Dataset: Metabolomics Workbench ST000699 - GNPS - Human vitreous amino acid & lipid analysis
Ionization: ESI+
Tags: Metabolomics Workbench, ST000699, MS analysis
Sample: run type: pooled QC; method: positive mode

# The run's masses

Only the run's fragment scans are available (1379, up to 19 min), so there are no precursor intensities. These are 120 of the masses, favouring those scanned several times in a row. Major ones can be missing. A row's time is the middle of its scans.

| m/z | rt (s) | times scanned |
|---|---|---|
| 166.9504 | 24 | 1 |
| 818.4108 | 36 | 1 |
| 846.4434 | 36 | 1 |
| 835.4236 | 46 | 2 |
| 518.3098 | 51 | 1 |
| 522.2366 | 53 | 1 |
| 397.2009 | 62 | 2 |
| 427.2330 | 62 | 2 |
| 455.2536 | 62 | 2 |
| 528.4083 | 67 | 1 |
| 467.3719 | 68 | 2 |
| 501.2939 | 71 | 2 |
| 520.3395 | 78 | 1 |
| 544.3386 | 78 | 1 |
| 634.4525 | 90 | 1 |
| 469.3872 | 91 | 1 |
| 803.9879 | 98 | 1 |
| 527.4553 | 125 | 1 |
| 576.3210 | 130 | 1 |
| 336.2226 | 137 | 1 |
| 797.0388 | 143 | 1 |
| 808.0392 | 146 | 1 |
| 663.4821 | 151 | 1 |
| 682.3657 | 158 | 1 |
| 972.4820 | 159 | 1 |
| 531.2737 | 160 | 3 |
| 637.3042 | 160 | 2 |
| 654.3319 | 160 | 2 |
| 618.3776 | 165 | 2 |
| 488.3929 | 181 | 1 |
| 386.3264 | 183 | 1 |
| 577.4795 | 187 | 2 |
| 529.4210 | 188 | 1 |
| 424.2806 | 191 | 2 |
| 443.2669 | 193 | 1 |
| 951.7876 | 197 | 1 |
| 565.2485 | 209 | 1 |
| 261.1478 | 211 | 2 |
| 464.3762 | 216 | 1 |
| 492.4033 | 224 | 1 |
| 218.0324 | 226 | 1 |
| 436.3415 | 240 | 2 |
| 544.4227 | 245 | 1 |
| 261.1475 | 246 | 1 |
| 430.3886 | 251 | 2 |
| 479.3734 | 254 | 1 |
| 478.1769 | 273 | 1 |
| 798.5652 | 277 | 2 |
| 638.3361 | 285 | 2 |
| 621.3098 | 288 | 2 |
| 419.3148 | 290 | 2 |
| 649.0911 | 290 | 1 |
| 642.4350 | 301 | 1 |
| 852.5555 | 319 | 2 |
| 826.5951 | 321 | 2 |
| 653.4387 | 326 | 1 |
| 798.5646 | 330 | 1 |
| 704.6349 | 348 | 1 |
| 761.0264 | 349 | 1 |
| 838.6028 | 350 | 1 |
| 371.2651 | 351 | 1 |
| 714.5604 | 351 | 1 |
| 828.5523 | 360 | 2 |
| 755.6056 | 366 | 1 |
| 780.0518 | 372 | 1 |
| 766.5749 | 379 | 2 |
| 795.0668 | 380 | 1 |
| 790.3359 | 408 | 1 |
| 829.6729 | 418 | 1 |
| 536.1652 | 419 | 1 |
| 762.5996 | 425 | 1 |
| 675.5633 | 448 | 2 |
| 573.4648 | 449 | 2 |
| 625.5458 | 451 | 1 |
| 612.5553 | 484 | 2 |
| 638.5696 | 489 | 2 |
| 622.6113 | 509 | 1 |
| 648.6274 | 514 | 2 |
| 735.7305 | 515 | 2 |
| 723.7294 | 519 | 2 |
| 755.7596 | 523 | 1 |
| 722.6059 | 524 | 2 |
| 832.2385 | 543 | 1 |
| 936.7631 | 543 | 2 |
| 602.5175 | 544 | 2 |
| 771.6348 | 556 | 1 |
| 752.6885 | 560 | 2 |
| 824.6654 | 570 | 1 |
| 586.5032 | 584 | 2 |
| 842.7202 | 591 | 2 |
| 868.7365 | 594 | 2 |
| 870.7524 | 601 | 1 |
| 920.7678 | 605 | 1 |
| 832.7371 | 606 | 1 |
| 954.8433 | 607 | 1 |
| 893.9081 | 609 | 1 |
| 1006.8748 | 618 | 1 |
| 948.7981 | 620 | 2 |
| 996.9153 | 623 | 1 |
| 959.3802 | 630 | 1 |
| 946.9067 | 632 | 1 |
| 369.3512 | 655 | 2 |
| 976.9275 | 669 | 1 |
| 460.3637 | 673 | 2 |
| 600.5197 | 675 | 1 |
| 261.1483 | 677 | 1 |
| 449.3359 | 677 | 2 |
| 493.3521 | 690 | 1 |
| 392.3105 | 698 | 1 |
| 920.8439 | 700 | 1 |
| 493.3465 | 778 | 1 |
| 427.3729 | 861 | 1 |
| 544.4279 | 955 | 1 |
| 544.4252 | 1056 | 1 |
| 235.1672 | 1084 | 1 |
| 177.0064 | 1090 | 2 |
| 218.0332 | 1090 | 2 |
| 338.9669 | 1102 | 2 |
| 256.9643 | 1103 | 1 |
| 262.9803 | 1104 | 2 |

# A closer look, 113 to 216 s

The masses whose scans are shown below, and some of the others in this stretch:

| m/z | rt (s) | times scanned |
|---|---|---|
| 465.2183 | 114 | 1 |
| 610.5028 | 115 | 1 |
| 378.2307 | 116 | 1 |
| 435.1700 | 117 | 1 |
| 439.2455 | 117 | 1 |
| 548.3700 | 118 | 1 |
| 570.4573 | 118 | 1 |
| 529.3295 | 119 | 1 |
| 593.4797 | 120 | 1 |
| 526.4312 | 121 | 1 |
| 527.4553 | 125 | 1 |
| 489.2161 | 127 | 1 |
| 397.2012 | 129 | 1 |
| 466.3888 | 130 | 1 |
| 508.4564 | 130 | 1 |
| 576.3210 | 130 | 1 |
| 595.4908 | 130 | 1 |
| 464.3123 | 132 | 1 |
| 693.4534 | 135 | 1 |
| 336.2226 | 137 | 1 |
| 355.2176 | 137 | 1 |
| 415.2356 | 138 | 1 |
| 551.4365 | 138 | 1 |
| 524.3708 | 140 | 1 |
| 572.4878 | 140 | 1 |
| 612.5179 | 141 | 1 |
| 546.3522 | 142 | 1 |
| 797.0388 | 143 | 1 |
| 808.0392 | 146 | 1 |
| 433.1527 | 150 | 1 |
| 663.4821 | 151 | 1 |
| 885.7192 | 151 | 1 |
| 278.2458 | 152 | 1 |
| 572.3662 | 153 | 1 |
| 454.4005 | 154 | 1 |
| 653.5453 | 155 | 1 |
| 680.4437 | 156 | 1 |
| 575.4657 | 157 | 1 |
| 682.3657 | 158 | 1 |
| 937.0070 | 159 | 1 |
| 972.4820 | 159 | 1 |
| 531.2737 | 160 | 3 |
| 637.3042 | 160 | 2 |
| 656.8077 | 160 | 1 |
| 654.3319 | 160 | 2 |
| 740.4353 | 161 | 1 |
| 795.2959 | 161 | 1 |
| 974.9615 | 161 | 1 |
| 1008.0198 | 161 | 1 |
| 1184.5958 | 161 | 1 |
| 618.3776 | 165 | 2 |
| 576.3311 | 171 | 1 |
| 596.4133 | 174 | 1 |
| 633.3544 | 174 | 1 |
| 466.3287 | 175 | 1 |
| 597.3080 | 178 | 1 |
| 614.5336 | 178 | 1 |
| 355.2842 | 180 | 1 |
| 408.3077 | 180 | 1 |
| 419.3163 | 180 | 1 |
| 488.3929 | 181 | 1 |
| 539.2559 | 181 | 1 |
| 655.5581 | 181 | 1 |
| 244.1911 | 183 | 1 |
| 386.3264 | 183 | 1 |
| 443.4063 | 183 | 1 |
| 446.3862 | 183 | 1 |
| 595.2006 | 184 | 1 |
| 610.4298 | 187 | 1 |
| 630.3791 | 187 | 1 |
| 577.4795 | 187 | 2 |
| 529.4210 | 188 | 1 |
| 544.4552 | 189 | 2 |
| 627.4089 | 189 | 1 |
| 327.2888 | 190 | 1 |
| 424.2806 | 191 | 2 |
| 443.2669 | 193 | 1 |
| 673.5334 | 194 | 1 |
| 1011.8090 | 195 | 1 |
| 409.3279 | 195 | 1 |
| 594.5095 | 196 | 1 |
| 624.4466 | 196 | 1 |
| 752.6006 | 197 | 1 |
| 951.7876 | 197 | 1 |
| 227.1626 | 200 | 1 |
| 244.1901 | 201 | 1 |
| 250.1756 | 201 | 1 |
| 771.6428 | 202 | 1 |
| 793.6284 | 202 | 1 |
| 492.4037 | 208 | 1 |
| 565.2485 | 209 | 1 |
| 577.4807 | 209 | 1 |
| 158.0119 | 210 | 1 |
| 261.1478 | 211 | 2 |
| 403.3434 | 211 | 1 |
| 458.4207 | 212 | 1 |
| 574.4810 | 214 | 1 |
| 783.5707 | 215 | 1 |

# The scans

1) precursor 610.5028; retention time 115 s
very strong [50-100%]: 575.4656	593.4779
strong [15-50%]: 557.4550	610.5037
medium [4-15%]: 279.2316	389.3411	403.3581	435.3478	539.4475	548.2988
Ion C36H68NO6+, likely [M+NH4]+ of C36H64O6; structure open. Confidence 0.98.
Peak formulas, by exact mass: 279.2316 C18H31O2+ | 389.3411 C26H45O2+ | 403.3581 C27H47O2+ | 435.3478 C27H47O4+ | 539.4475 C36H59O3+ | 557.4550 C36H61O4+ (loss of 2 H2O + NH3) | 575.4656 C36H63O5+ (loss of H2O + NH3) | 593.4779 C36H65O6+ (loss of NH3) | 610.5037 C36H68NO6+ (precursor)

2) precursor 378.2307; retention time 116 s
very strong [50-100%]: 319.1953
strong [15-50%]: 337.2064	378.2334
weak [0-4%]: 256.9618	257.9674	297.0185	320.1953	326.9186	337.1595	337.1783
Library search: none. Tentative formulas, best first: C18H36NO5S+, score 0.23.

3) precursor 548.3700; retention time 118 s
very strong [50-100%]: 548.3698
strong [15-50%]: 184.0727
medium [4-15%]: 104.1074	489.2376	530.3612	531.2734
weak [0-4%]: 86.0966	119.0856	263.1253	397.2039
Level 3: LPC 20:2 | C28H54NO7P | [M+H]+.
Peak formulas, by exact mass: 86.0966 C5H12N+ | 104.1074 C5H14NO+ | 119.0856 C9H11+ | 184.0727 C5H15NO4P+ | 530.3612 C28H53NO6P+ (loss of H2O) | 548.3698 C28H55NO7P+ (precursor)

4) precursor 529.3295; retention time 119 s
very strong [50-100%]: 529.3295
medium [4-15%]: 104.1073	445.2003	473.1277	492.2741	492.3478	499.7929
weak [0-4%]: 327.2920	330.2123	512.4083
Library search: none. No confident formula. Small ions: 104.1073 C5H14NO+. Possible markers: 104.1073 (choline).

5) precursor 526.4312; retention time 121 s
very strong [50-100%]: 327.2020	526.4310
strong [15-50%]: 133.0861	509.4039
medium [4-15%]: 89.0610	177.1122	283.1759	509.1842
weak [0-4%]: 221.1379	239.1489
Ion C27H60NO8+, likely [M+NH4]+ of C27H56O8; structure open. Confidence 0.92.
Peak formulas, by exact mass: 239.1489 C10H23O6+ | 283.1759 C12H27O7+ | 327.2020 C14H31O8+ | 509.4039 C27H57O8+ (loss of NH3) | 526.4310 C27H60NO8+ (precursor)

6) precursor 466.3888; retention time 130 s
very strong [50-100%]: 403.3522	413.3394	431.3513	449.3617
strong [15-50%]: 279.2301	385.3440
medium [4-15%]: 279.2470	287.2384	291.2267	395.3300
Ion formula C28H52NO4+; adduct and structure open. Confidence 1.00.
Peak formulas, by exact mass: 395.3300 C28H43O+ | 413.3394 C28H45O2+ (loss of 2 H2O + NH3) | 431.3513 C28H47O3+ (loss of H2O + NH3) | 449.3617 C28H49O4+ (loss of NH3)

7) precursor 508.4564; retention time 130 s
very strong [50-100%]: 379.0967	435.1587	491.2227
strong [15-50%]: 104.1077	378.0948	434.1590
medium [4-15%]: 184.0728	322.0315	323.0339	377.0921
Tentative composition C28H62NO6+. This spectrum alone may not be enough to confirm it.

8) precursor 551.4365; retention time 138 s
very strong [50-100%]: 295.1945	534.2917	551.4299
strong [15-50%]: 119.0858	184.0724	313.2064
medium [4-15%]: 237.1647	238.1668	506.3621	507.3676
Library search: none. No confident formula. Small ions: 119.0858 C9H11+.

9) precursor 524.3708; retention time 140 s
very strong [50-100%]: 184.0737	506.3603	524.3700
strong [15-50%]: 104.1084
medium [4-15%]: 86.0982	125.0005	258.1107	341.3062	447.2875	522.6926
Lipid: LPC 18:0 (C26H54NO7P, [M+H]+).
Peak formulas, by exact mass: 125.0005 C2H6O4P+ | 184.0737 C5H15NO4P+ | 258.1107 C8H21NO6P+ | 341.3062 C21H41O3+ | 447.2875 C23H44O6P+ | 506.3603 C26H53NO6P+ (loss of H2O) | 524.3700 C26H55NO7P+ (precursor)

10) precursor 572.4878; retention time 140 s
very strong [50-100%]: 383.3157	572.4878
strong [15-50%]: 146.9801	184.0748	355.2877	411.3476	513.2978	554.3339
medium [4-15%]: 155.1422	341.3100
Level 3: TG 30:0 | C33H62O6 | [M+NH4]+.
Peak formulas, by exact mass: 355.2877 C21H39O4+ | 383.3157 C23H43O4+ | 411.3476 C25H47O4+ | 572.4878 C33H66NO6+ (precursor)

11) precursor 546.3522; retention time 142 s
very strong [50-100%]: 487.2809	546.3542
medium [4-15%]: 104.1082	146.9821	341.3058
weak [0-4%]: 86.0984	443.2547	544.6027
Elutes with scan 9, and together they fit one molecule, C26H54NO7P, as [M+H]+ there and [M+Na]+ here. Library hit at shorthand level: LPC 18:0 | C26H54NO7P | [M+Na]+.
Peak formulas, by exact mass: 104.1082 C5H14NO+ | 146.9821 C2H5NaO4P+ | 341.3058 C21H41O3+ | 443.2547 C21H41NaO6P+ | 487.2809 C23H45NaO7P+ (loss of C3H9N) | 546.3542 C26H54NNaO7P+ (precursor)

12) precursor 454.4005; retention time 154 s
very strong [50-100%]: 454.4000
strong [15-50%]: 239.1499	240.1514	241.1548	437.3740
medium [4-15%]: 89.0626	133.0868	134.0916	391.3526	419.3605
Ion formula C24H54NO6+; adduct and structure open. What was isolated is the M+2 isotope of that ion.

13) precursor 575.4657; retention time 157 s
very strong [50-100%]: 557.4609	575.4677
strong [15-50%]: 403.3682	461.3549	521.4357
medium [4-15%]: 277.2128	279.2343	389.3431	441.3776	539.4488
Tentative composition C36H63O5+. Confidence 0.66.
Peak formulas, by exact mass: 279.2343 C18H31O2+ | 389.3431 C26H45O2+ | 521.4357 C36H57O2+ (loss of 3 H2O) | 539.4488 C36H59O3+ (loss of 2 H2O) | 557.4609 C36H61O4+ (loss of H2O) | 575.4677 C36H63O5+ (precursor)

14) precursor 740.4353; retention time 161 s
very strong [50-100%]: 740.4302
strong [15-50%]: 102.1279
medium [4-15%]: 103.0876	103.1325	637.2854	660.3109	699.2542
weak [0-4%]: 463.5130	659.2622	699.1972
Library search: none. No confident formula. Small ions: 103.0876 C4H11N2O+, 102.1279 C6H16N+.

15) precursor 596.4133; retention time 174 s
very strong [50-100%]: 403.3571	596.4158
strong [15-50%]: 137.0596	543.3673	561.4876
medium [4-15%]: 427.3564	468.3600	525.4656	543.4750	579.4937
Ion C33H58NO8+, likely [M+NH4]+ of C33H54O8; structure open. Confidence 0.97.
Peak formulas, by exact mass: 137.0596 C8H9O2+ | 403.3571 C27H47O2+ | 427.3564 C29H47O2+ | 543.3673 C33H51O6+ (loss of 2 H2O + NH3) | 596.4158 C33H58NO8+ (precursor)

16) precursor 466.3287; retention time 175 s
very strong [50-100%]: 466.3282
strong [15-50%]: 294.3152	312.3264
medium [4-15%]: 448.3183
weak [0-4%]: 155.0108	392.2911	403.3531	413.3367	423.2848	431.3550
Ion C23H49NO6P+, likely [M+H]+ of C23H48NO6P; structure open. Confidence 0.98.
Peak formulas, by exact mass: 155.0108 C3H8O5P+ | 294.3152 C20H40N+ | 312.3264 C20H42NO+ | 392.2911 C20H43NO4P+ (loss of C3H6O2) | 448.3183 C23H47NO5P+ (loss of H2O) | 466.3282 C23H49NO6P+ (precursor)

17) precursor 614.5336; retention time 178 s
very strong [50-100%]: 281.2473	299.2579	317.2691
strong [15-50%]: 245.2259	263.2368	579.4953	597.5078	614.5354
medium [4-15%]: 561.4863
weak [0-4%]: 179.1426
Ion formula C36H72NO6+; adduct and structure open. Confidence 0.95.
Peak formulas, by exact mass: 245.2259 C18H29+ | 263.2368 C18H31O+ | 281.2473 C18H33O2+ | 299.2579 C18H35O3+ | 317.2691 C18H37O4+ | 561.4863 C36H65O4+ (loss of 2 H2O + NH3) | 579.4953 C36H67O5+ (loss of H2O + NH3) | 597.5078 C36H69O6+ (loss of NH3) | 614.5354 C36H72NO6+ (precursor)

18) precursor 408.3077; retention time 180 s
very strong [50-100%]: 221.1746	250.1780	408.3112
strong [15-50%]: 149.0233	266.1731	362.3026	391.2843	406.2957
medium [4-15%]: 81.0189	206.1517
Tentative composition C24H42NO4+. A better scan would help confirm this.

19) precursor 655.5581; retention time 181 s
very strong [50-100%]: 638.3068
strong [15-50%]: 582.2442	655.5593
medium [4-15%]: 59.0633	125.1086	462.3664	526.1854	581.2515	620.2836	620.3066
Tentative composition C38H75N2O6+. Another ion of the same compound would help confirm this. Much of the strong signal is not assigned to this ion.

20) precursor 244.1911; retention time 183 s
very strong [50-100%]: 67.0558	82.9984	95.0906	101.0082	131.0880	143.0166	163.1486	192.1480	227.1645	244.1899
Ion formula C13H26NO3+; adduct and structure open. Much of the strong signal is not assigned to this ion.

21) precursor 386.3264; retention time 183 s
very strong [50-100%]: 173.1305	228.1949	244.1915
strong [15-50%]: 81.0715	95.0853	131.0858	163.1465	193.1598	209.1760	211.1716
Tentative composition C22H44NO4+. A better scan would help confirm this.

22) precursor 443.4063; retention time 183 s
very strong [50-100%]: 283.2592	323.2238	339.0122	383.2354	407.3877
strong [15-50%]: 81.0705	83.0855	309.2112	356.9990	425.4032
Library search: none. No confident formula. Losses from the precursor: 2 H2O to 407.3877. Small ions: 83.0855 C6H11+, 81.0705 C6H9+.

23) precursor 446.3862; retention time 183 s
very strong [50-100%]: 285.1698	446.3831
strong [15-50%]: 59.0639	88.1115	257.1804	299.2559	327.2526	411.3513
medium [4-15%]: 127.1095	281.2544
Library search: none. No confident formula. Losses from the precursor: H2O + NH3 to 411.3513. Small ions: 88.1115 C5H14N+.

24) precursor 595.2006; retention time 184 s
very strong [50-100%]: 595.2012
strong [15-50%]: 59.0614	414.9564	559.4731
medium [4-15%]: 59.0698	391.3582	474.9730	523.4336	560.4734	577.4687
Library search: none. No confident formula. Small ions: 59.0614 C2H7N2+.

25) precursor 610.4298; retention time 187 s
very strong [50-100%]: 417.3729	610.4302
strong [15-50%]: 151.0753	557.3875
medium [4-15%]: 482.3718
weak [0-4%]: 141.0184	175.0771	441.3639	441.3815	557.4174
Ion C34H60NO8+, likely [M+NH4]+ of C34H56O8; structure open. Confidence 0.98.
Ranked candidates for C34H56O8 [M+NH4]+: Cc1c(OC2OC(C(=O)O)C(O)C(O)C2O)cc2c(c1C)OC(C)(CCCC(C)CCCC(C)CCCC(C)C)CC2 (in silico) 0.19 | other 0.81
Peak formulas, by exact mass: 151.0753 C9H11O2+ | 417.3729 C28H49O2+ | 482.3718 C24H52NO8+ | 557.3875 C34H53O6+ (loss of 2 H2O + NH3) | 610.4302 C34H60NO8+ (precursor)

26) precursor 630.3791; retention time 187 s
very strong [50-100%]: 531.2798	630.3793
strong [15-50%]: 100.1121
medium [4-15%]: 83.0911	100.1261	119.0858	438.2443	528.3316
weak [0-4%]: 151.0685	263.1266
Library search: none. Tentative formulas, best first: C39H52NO6+, score 0.20. Small ions: 119.0858 C9H11+, 100.1121 C6H14N+.

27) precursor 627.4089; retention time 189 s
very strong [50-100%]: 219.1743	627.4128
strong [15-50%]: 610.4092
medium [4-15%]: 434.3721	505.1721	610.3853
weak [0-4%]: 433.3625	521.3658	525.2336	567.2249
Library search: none. Tentative formulas, best first: C35H55N4O6+, score 0.15.

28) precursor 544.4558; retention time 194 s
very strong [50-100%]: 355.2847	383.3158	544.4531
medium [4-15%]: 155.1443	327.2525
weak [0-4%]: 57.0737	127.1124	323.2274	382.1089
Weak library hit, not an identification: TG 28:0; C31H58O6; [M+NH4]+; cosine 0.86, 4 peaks. Tentative formulas, best first: C31H62NO6+, score 0.88. Under C31H62NO6+: assigned ions: 383.3158 C23H43O4+, 355.2847 C21H39O4+, 327.2525 C19H35O4+, 155.1443 C10H19O+.

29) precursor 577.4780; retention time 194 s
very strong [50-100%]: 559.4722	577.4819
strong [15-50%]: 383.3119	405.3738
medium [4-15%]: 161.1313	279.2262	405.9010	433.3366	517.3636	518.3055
Ion C36H65O5+, likely [M+H]+ of C36H64O5; structure open. A better scan would help confirm this. Confidence 0.71.
Peak formulas, by exact mass: 405.3738 C27H49O2+ | 559.4722 C36H63O4+ (loss of H2O) | 577.4819 C36H65O5+ (precursor)

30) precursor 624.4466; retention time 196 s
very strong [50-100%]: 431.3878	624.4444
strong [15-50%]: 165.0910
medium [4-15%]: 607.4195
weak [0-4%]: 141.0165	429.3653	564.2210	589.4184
Ion C35H62NO8+, likely [M+NH4]+ of C35H58O8; structure open. Confidence 1.00.
Ranked candidates for C35H58O8 [M+NH4]+: Cc1c(C)c2c(c(C)c1OC1OC(C(=O)O)C(O)C(O)C1O)CCC(C)(CCCC(C)CCCC(C)CCCC(C)C)O2 (in silico) 0.23 | other 0.77
Peak formulas, by exact mass: 165.0910 C10H13O2+ | 431.3878 C29H51O2+ | 607.4195 C35H59O8+ (loss of NH3) | 624.4444 C35H62NO8+ (precursor)

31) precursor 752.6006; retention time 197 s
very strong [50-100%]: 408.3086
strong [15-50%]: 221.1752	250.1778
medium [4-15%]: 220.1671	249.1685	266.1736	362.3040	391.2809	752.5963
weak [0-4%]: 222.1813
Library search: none. Tentative formulas, best first: C42H83NNaO8+, score 0.21.

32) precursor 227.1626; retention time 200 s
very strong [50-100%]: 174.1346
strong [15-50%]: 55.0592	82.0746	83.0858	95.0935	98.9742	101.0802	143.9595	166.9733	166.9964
Tentative composition C13H23O3+. Another ion of the same compound would help confirm this.

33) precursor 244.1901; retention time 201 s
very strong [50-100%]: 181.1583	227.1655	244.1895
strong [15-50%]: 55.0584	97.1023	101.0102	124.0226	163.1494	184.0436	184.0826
Ion formula C13H26NO3+; adduct and structure open. Confidence 1.00.
Ranked candidates for C13H25NO3 [M+H]+: 13-amino-13-oxotridecanoic acid, NC(=O)CCCCCCCCCCCC(=O)O (in silico) 0.11 | other 0.89
Peak formulas, by exact mass: 97.1023 C7H13+ | 163.1494 C12H19+ | 181.1583 C12H21O+ (loss of CH5NO2) | 227.1655 C13H23O3+ (loss of NH3) | 244.1895 C13H26NO3+ (precursor)

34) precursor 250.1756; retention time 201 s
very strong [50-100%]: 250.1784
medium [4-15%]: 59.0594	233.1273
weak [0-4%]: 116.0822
Tentative composition C13H25NNaO2+. Another ion of the same compound would help confirm this.

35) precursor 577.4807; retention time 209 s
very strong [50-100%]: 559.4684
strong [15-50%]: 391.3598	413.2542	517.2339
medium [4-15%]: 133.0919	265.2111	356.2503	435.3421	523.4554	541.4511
Tentative composition C36H65O5+.

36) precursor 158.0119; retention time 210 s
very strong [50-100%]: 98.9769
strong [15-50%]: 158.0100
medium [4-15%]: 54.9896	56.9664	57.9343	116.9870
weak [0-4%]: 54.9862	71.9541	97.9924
Reads as inorganic or metal-containing ion. Confidence 0.80.

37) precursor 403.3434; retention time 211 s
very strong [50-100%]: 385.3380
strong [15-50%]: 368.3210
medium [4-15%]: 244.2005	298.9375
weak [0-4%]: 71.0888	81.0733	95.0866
Tentative composition C23H47O5+. A better scan would help confirm this.

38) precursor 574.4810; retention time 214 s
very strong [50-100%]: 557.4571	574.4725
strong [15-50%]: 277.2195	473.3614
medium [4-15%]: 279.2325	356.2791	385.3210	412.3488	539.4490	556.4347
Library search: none. No confident formula. Losses from the precursor: NH3 to 557.4571, H2O + NH3 to 539.4490.

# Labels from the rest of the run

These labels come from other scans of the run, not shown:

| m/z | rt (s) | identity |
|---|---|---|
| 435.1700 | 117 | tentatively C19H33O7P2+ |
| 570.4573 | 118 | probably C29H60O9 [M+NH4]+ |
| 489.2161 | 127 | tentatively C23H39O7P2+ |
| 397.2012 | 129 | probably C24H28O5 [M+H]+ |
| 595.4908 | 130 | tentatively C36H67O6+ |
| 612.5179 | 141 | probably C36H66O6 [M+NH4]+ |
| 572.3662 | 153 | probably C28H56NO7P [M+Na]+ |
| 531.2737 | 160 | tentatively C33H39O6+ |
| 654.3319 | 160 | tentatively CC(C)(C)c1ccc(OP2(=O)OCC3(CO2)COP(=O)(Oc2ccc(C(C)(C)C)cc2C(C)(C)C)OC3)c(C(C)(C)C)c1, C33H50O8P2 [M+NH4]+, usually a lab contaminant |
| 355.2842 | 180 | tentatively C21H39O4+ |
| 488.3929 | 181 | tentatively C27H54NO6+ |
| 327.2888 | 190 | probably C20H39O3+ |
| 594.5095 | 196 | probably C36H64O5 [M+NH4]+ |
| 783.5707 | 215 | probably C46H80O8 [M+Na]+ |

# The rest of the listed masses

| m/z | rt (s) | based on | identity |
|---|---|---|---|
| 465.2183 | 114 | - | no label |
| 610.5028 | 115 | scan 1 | probably C36H64O6 [M+NH4]+ |
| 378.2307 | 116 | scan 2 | no label |
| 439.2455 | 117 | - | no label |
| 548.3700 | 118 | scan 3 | LPC 20:2, C28H54NO7P [M+H]+ |
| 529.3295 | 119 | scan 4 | no label |
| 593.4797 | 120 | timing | probably [M+H]+ of the molecule that gives 610.5028 (C36H64O6) |
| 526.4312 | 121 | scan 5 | probably C27H56O8 [M+NH4]+ |
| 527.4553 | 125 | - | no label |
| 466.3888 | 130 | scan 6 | C28H52NO4+ |
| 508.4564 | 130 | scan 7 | tentatively C28H62NO6+ |
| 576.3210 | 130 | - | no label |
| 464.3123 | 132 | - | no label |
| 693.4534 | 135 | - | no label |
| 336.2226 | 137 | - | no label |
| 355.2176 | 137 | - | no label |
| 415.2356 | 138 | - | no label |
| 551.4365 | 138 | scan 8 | no label |
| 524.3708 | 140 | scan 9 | LPC 18:0, C26H54NO7P [M+H]+ |
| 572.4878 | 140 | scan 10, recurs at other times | TG 30:0, C33H62O6 [M+NH4]+ (perhaps background, or a peak's tail) |
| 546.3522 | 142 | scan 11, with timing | probably [M+Na]+ of the molecule that gives 524.3708 (LPC 18:0) |
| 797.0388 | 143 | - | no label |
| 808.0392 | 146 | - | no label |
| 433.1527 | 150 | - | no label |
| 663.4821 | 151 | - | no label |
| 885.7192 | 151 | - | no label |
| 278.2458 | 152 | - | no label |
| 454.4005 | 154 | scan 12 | perhaps an isotope peak of C24H54NO6+ |
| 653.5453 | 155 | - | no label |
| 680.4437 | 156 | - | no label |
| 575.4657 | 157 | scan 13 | tentatively C36H63O5+ |
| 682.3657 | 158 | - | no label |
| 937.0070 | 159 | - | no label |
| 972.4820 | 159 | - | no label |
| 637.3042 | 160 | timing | probably [M+H]+ of the molecule that gives 654.3319 (C33H50O8P2), usually a lab contaminant |
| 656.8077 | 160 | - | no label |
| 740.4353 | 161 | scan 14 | no label |
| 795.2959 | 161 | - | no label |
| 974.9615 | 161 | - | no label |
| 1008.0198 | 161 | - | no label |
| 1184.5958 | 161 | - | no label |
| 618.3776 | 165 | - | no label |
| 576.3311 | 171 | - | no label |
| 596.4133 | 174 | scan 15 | probably C33H54O8 [M+NH4]+ |
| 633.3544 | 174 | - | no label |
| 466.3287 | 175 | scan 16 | probably C23H48NO6P [M+H]+ |
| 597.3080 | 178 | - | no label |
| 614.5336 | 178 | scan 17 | C36H72NO6+ |
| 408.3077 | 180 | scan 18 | tentatively C24H42NO4+ |
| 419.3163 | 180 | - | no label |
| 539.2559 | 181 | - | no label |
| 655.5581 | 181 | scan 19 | tentatively C38H75N2O6+ (the spectrum may be mixed) |
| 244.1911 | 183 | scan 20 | probably C13H26NO3+ (the spectrum may be mixed) |
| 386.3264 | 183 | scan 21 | tentatively C22H44NO4+ |
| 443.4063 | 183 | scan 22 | no label |
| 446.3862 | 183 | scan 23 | no label |
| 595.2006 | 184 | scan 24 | no label |
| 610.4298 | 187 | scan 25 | probably C34H56O8 [M+NH4]+ |
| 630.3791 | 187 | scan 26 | no label |
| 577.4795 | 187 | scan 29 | probably C36H64O5 [M+H]+ |
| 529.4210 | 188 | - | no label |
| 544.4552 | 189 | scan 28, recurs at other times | no label (perhaps background, or a peak's tail) |
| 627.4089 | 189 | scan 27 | no label |
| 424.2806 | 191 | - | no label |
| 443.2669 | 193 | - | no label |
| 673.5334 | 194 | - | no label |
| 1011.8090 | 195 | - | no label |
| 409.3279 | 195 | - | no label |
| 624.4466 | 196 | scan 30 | probably C35H58O8 [M+NH4]+ |
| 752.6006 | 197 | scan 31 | no label |
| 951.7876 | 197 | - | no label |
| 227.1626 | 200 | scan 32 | tentatively C13H23O3+ |
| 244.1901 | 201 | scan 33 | C13H26NO3+ |
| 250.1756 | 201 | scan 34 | tentatively C13H25NNaO2+ |
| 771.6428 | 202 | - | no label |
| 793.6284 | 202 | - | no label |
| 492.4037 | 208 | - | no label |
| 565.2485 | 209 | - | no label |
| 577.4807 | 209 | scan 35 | tentatively C36H65O5+ |
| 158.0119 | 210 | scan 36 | probably an inorganic or metal-containing ion |
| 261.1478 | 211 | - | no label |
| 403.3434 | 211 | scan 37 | tentatively C23H47O5+ |
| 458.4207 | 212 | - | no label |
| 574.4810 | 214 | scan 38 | no label |

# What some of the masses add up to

- At 115 s, 2 masses probably come from one molecule, C36H64O6: 610.5028 [M+NH4]+ and 593.4797 [M+H]+.
- At 140 s, 2 masses probably come from one molecule, LPC 18:0 (C26H54NO7P): 524.3708 [M+H]+ and 546.3522 [M+Na]+.
- At 160 s, 2 masses probably come from one molecule, tentatively CC(C)(C)c1ccc(OP2(=O)OCC3(CO2)COP(=O)(Oc2ccc(C(C)(C)C)cc2C(C)(C)C)OC3)c(C(C)(C)C)c1 (C33H50O8P2), usually a lab contaminant: 654.3319 [M+NH4]+ and 637.3042 [M+H]+.